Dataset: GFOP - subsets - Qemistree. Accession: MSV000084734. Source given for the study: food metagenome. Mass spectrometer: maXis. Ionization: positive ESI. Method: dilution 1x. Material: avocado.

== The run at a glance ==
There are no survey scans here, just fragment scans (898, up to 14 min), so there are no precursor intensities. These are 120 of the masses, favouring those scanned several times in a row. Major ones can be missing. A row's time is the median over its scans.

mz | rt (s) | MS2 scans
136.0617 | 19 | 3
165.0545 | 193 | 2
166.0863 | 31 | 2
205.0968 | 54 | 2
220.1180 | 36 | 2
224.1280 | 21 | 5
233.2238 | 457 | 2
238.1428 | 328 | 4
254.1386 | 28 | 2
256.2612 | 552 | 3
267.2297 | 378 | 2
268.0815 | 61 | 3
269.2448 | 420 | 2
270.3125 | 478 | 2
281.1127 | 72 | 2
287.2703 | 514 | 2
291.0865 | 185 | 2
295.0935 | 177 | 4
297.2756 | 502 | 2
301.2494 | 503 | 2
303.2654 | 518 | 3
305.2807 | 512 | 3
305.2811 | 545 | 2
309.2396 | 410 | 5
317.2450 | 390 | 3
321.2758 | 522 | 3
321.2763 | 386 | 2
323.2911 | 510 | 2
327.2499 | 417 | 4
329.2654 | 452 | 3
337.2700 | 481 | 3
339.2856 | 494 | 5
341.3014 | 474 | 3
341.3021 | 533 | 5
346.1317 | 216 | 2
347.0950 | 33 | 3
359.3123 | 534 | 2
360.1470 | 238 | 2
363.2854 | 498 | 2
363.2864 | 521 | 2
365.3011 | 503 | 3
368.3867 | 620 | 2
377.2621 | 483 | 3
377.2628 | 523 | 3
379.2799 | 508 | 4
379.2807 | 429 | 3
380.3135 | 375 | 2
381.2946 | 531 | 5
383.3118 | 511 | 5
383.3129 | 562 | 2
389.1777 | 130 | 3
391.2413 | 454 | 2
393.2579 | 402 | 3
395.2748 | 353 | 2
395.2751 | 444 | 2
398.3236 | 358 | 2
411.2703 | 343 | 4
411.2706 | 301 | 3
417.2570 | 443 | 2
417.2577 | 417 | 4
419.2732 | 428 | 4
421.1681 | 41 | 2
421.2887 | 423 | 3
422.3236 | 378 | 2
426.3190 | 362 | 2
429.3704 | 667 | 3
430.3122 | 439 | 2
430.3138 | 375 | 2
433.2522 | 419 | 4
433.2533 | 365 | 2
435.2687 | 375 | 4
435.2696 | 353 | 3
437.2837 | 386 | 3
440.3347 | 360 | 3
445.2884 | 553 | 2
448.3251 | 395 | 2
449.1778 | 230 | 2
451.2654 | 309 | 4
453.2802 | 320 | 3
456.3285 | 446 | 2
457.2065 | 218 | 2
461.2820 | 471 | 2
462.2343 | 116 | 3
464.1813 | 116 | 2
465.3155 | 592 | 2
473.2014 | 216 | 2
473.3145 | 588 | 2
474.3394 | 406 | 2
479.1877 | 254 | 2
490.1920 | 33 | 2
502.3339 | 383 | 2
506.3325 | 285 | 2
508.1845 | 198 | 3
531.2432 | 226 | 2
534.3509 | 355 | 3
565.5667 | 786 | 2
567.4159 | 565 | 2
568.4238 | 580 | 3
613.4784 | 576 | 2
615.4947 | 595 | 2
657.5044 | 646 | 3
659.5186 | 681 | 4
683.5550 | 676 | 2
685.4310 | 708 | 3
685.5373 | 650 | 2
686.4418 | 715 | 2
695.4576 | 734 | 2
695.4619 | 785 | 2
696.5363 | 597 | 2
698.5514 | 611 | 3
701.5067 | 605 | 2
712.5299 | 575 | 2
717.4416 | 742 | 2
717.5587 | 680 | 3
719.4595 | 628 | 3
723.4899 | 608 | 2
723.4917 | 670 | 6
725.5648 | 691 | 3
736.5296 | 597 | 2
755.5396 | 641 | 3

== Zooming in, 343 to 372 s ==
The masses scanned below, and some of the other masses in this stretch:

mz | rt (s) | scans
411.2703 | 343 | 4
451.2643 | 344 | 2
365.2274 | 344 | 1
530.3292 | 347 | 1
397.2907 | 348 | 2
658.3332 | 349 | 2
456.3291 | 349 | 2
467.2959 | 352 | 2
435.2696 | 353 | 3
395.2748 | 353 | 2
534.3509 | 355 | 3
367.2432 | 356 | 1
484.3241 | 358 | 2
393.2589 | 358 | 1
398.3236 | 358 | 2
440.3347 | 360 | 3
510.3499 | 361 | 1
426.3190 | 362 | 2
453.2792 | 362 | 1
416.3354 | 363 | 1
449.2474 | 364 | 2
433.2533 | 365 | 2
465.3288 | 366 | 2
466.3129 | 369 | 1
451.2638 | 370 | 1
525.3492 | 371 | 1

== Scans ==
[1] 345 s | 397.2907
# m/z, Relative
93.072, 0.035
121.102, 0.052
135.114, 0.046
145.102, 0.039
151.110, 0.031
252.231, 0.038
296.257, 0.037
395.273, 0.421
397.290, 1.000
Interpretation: Tentative composition C23H41O5+. Another ion of the same compound would help confirm this.

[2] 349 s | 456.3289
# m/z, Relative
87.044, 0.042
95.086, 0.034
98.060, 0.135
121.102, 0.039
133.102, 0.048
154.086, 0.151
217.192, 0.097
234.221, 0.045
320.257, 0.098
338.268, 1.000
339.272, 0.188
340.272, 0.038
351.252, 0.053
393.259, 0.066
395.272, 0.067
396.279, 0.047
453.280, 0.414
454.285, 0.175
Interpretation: Tentative composition C25H46NO6+. (p = 0.65).
Peaks:
396.279: C22H38NO5+ loss of C3H8O
393.259: C23H37O5+
351.252: C21H35O4+
338.268: C20H36NO3+
320.257: C20H34NO2+
234.221: C16H28N+
217.192: C16H25+
154.086: C8H12NO2+
133.102: C10H13+
98.060: C5H8NO+
87.044: C4H7O2+

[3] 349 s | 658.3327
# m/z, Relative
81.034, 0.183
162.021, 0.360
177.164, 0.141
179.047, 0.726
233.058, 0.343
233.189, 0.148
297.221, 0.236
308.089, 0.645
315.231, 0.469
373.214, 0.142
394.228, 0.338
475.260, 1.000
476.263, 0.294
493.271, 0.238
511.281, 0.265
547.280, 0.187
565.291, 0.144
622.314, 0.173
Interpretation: C31H52N3O10S+; most likely C31H51N3O10S as [M+H]+. No structure assigned. (p = 0.97). Likely class: Carboxylic acids and derivatives.
Peaks:
622.314: C31H48N3O8S+ loss of 2 H2O
565.291: C29H45N2O7S+ loss of C2H7NO3
547.280: C29H43N2O6S+
233.189: C16H25O+
177.164: C13H21+
162.021: C5H8NO3S+
81.034: C5H5O+

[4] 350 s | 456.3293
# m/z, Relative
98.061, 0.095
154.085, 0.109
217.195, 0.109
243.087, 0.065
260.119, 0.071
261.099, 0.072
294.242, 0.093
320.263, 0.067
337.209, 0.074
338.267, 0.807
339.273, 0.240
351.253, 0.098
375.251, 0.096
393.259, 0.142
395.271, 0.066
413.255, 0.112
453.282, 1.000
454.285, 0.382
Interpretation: Tentative composition C25H46NO6+.

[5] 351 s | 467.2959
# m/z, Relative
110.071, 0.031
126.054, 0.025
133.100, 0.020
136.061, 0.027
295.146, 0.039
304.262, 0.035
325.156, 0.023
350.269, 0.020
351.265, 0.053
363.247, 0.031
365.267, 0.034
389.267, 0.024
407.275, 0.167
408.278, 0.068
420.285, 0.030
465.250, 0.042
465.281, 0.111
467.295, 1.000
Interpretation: Tentative composition C24H44NaO7+. A better scan would help confirm this. (p = 0.76).
Peaks:
467.295: C24H44NaO7+ (precursor)
407.275: C22H40NaO5+ loss of C2H4O2
363.247: C20H36NaO4+

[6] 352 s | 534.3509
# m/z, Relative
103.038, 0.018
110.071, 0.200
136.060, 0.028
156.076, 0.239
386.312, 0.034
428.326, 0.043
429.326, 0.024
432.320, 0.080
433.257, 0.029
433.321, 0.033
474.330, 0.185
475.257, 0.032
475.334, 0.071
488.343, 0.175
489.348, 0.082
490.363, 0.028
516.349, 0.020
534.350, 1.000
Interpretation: Losses from the precursor: CO2 to 490.363, CH2O2 to 488.343, C2H4O2 to 474.330. Small ions: 103.038 C4H7O3+. Ranked ion formulas (unconfirmed): C29H48N3O6+, score 0.31.

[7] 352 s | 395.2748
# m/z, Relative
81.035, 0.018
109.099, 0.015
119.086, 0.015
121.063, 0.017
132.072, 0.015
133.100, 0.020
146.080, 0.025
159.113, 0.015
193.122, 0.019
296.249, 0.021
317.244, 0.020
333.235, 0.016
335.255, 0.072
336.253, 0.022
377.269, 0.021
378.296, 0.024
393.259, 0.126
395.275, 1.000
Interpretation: Losses from the precursor: C2H4O2 to 335.255. Small ions: 146.080 C6H12NO3+. Ranked ion formulas (unconfirmed): C18H39N2O7+, score 0.09.

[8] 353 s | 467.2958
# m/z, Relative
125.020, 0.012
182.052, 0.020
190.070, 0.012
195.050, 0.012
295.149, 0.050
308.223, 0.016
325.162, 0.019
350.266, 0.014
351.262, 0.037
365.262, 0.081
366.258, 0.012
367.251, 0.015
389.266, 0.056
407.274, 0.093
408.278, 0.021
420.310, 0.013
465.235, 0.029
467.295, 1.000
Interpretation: Tentative composition C24H44NaO7+. A better scan would help confirm this. (p = 0.78).
Peaks:
467.295: C24H44NaO7+ (precursor)
407.274: C22H40NaO5+ loss of C2H4O2
367.251: C21H35O5+
325.162: C15H26NaO6+
295.149: C14H24NaO5+
195.050: C6H11O7+
125.020: C4H6NaO3+

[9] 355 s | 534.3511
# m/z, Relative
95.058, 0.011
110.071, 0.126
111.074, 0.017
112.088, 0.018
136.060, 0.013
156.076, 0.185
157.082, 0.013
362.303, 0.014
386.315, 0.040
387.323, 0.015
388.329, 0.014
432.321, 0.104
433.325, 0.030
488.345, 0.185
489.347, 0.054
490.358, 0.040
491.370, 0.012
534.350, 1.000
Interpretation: Losses from the precursor: CO2 to 490.358, CH2O2 to 488.345. Ranked ion formulas (unconfirmed): C29H48N3O6+, score 0.65. The first would be C29H47N3O6 as [M+H]+. If C29H48N3O6+: assigned product ions: 488.345 C28H46N3O4+, 432.321 C25H42N3O3+, 386.315 C24H40N3O+, 156.076 C6H10N3O2+, 136.060 C4H10NO4+, 110.071 C5H8N3+.

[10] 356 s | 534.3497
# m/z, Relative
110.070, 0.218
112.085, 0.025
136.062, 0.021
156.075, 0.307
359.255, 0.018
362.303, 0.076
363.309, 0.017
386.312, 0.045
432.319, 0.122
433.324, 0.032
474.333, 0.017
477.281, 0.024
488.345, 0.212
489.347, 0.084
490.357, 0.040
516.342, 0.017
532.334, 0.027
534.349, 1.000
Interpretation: Losses from the precursor: CO2 to 490.357, CH2O2 to 488.345. Ranked ion formulas (unconfirmed): C29H48N3O6+, score 0.20.

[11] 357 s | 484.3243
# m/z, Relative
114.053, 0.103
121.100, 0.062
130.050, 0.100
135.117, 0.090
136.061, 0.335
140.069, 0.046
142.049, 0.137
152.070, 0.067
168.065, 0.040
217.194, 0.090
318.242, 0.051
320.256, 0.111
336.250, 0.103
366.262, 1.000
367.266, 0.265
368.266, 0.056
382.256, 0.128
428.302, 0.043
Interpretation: Ranked ion formulas (unconfirmed): C26H46NO7+, score 0.44; C24H47NNaO7+, score 0.12.

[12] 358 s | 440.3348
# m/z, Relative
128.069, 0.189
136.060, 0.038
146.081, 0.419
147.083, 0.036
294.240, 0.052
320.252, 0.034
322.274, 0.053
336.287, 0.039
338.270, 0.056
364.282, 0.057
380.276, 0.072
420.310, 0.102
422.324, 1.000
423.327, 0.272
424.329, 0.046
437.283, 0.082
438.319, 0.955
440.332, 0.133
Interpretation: Ion formula C25H46NO5+; adduct and structure open. (p = 0.97).
Peaks:
440.332: C25H46NO5+ (precursor)
422.324: C25H44NO4+ loss of H2O
380.276: C22H38NO4+ loss of C3H8O
364.282: C22H38NO3+ loss of C3H8O2
338.270: C20H36NO3+
322.274: C20H36NO2+
294.240: C18H32NO2+
146.081: C6H12NO3+
128.069: C6H10NO2+

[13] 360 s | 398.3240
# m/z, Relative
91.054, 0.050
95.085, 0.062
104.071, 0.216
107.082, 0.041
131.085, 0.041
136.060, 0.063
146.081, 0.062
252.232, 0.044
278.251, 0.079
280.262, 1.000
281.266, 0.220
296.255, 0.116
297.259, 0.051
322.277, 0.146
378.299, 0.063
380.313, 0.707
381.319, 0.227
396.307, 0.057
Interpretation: Tentative composition C23H44NO4+. (p = 0.78).
Peaks:
380.313: C23H42NO3+ loss of H2O
322.277: C20H36NO2+ loss of C3H8O2
280.262: C18H34NO+
278.251: C18H32NO+
252.232: C16H30NO+
146.081: C6H12NO3+
136.060: C4H10NO4+
131.085: C10H11+
104.071: C4H10NO2+
95.085: C7H11+
91.054: C7H7+

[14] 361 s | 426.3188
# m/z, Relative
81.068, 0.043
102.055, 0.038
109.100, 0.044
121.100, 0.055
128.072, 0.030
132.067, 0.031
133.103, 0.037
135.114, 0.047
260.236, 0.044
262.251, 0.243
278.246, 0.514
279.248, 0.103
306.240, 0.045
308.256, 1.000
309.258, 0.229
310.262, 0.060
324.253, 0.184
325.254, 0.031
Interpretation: Ion formula C24H44NO5+; adduct and structure open. (p = 0.96).
Peaks:
324.253: C19H34NO3+
308.256: C19H34NO2+
278.246: C18H32NO+
262.251: C18H32N+
260.236: C18H30N+
121.100: C9H13+
109.100: C8H13+
81.068: C6H9+

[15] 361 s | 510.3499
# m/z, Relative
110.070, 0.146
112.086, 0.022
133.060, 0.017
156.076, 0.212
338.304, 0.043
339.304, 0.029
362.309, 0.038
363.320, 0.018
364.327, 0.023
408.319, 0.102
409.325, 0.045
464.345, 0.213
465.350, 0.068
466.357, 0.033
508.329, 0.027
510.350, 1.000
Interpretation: Losses from the precursor: CO2 to 466.357, CH2O2 to 464.345. Ranked ion formulas (unconfirmed): C27H48N3O6+, score 0.23.

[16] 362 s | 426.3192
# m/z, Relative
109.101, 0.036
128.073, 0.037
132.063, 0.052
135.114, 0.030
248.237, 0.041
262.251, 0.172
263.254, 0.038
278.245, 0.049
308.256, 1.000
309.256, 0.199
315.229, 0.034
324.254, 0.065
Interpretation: Ion formula C24H44NO5+; adduct and structure open. (p = 0.96).
Peaks:
324.254: C19H34NO3+
309.256: C23H33+
308.256: C19H34NO2+
278.245: C18H32NO+
262.251: C18H32N+
248.237: C17H30N+

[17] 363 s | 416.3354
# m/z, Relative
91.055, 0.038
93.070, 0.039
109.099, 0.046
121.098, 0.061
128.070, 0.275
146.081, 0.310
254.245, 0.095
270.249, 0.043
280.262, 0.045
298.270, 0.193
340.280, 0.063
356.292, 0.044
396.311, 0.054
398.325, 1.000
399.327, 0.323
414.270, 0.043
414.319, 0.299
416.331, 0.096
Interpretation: C23H46NO5+; most likely C23H45NO5 as [M+H]+. No structure assigned. (p = 0.86).
Peaks:
398.325: C23H44NO4+ loss of H2O
280.262: C18H34NO+
254.245: C16H32NO+
146.081: C6H12NO3+
128.070: C6H10NO2+

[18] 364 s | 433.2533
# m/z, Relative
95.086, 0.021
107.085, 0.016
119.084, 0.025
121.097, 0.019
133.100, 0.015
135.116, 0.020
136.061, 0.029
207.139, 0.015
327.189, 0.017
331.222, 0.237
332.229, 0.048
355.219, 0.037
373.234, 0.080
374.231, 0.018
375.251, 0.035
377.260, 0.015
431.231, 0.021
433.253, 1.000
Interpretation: C23H38NaO6+; most likely C23H38O6 as [M+Na]+. No structure assigned. (p = 0.94).
Peaks:
433.253: C23H38NaO6+ (precursor)
373.234: C21H34NaO4+ loss of C2H4O2
331.222: C19H32NaO3+
207.139: C13H19O2+
107.085: C8H11+
95.086: C7H11+

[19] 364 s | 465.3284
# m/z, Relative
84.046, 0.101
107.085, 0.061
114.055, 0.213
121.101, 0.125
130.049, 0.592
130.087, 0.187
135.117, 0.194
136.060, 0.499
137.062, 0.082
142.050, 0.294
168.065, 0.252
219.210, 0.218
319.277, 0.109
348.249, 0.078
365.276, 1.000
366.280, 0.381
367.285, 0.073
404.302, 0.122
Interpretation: Small ions: 84.046 C4H6NO+.

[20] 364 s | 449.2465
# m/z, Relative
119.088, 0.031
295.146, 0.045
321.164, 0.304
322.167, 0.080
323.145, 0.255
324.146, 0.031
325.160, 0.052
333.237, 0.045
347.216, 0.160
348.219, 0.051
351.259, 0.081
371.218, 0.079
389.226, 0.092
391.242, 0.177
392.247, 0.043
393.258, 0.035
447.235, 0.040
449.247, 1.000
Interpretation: Losses from the precursor: C2H4O2 to 389.226. Ranked ion formulas (unconfirmed): C24H37N2O4S+, score 0.11.

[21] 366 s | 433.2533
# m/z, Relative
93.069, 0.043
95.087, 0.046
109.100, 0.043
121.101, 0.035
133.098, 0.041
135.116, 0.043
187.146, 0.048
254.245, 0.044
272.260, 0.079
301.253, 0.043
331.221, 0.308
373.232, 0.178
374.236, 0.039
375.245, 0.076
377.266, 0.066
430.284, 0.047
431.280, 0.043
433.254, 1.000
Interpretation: Tentative composition C23H38NaO6+. (p = 0.57).
Peaks:
433.254: C23H38NaO6+ (precursor)
373.232: C21H34NaO4+ loss of C2H4O2
331.221: C19H32NaO3+
121.101: C9H13+
95.087: C7H11+

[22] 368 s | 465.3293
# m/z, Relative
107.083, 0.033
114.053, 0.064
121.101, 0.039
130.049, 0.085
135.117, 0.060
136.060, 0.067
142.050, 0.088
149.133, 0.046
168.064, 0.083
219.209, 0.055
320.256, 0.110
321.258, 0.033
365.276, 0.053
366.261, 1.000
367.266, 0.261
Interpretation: Ranked ion formulas (unconfirmed): C26H45N2O5+, score 0.16.

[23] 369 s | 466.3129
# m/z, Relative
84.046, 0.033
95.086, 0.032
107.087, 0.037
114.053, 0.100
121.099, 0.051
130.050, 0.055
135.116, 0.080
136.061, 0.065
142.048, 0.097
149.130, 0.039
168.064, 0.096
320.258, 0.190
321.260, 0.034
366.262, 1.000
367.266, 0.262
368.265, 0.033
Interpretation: Losses from the precursor: C6H10O4 to 320.258. Ranked ion formulas (unconfirmed): C24H45NNaO6+, score 0.11.

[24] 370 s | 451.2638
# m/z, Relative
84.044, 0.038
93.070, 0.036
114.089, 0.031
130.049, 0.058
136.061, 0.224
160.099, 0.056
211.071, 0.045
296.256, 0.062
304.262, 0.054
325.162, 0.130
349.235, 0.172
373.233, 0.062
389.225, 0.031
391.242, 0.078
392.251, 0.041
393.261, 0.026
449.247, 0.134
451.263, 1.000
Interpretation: Tentative composition C25H39O7+. A better scan would help confirm this.

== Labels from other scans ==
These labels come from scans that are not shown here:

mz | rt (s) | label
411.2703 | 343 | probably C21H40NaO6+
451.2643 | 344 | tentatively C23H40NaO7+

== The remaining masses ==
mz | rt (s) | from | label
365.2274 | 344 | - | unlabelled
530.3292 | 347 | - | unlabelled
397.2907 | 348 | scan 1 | tentatively C23H41O5+
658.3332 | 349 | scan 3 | probably C31H51N3O10S [M+H]+
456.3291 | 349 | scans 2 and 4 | tentatively C25H46NO6+
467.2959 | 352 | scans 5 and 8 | tentatively C24H44NaO7+
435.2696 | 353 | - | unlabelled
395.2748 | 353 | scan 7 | unlabelled
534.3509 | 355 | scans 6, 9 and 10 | unlabelled
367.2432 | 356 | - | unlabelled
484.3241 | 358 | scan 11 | unlabelled
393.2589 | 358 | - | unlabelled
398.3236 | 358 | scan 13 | tentatively C23H44NO4+
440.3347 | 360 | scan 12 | C25H46NO5+
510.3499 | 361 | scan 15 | unlabelled
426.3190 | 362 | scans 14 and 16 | C24H44NO5+
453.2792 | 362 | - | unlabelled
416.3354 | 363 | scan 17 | probably C23H45NO5 [M+H]+
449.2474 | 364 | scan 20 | unlabelled
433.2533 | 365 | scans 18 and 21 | probably C23H38O6 [M+Na]+
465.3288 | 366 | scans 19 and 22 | unlabelled
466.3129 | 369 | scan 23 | unlabelled
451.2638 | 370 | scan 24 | tentatively C25H39O7+
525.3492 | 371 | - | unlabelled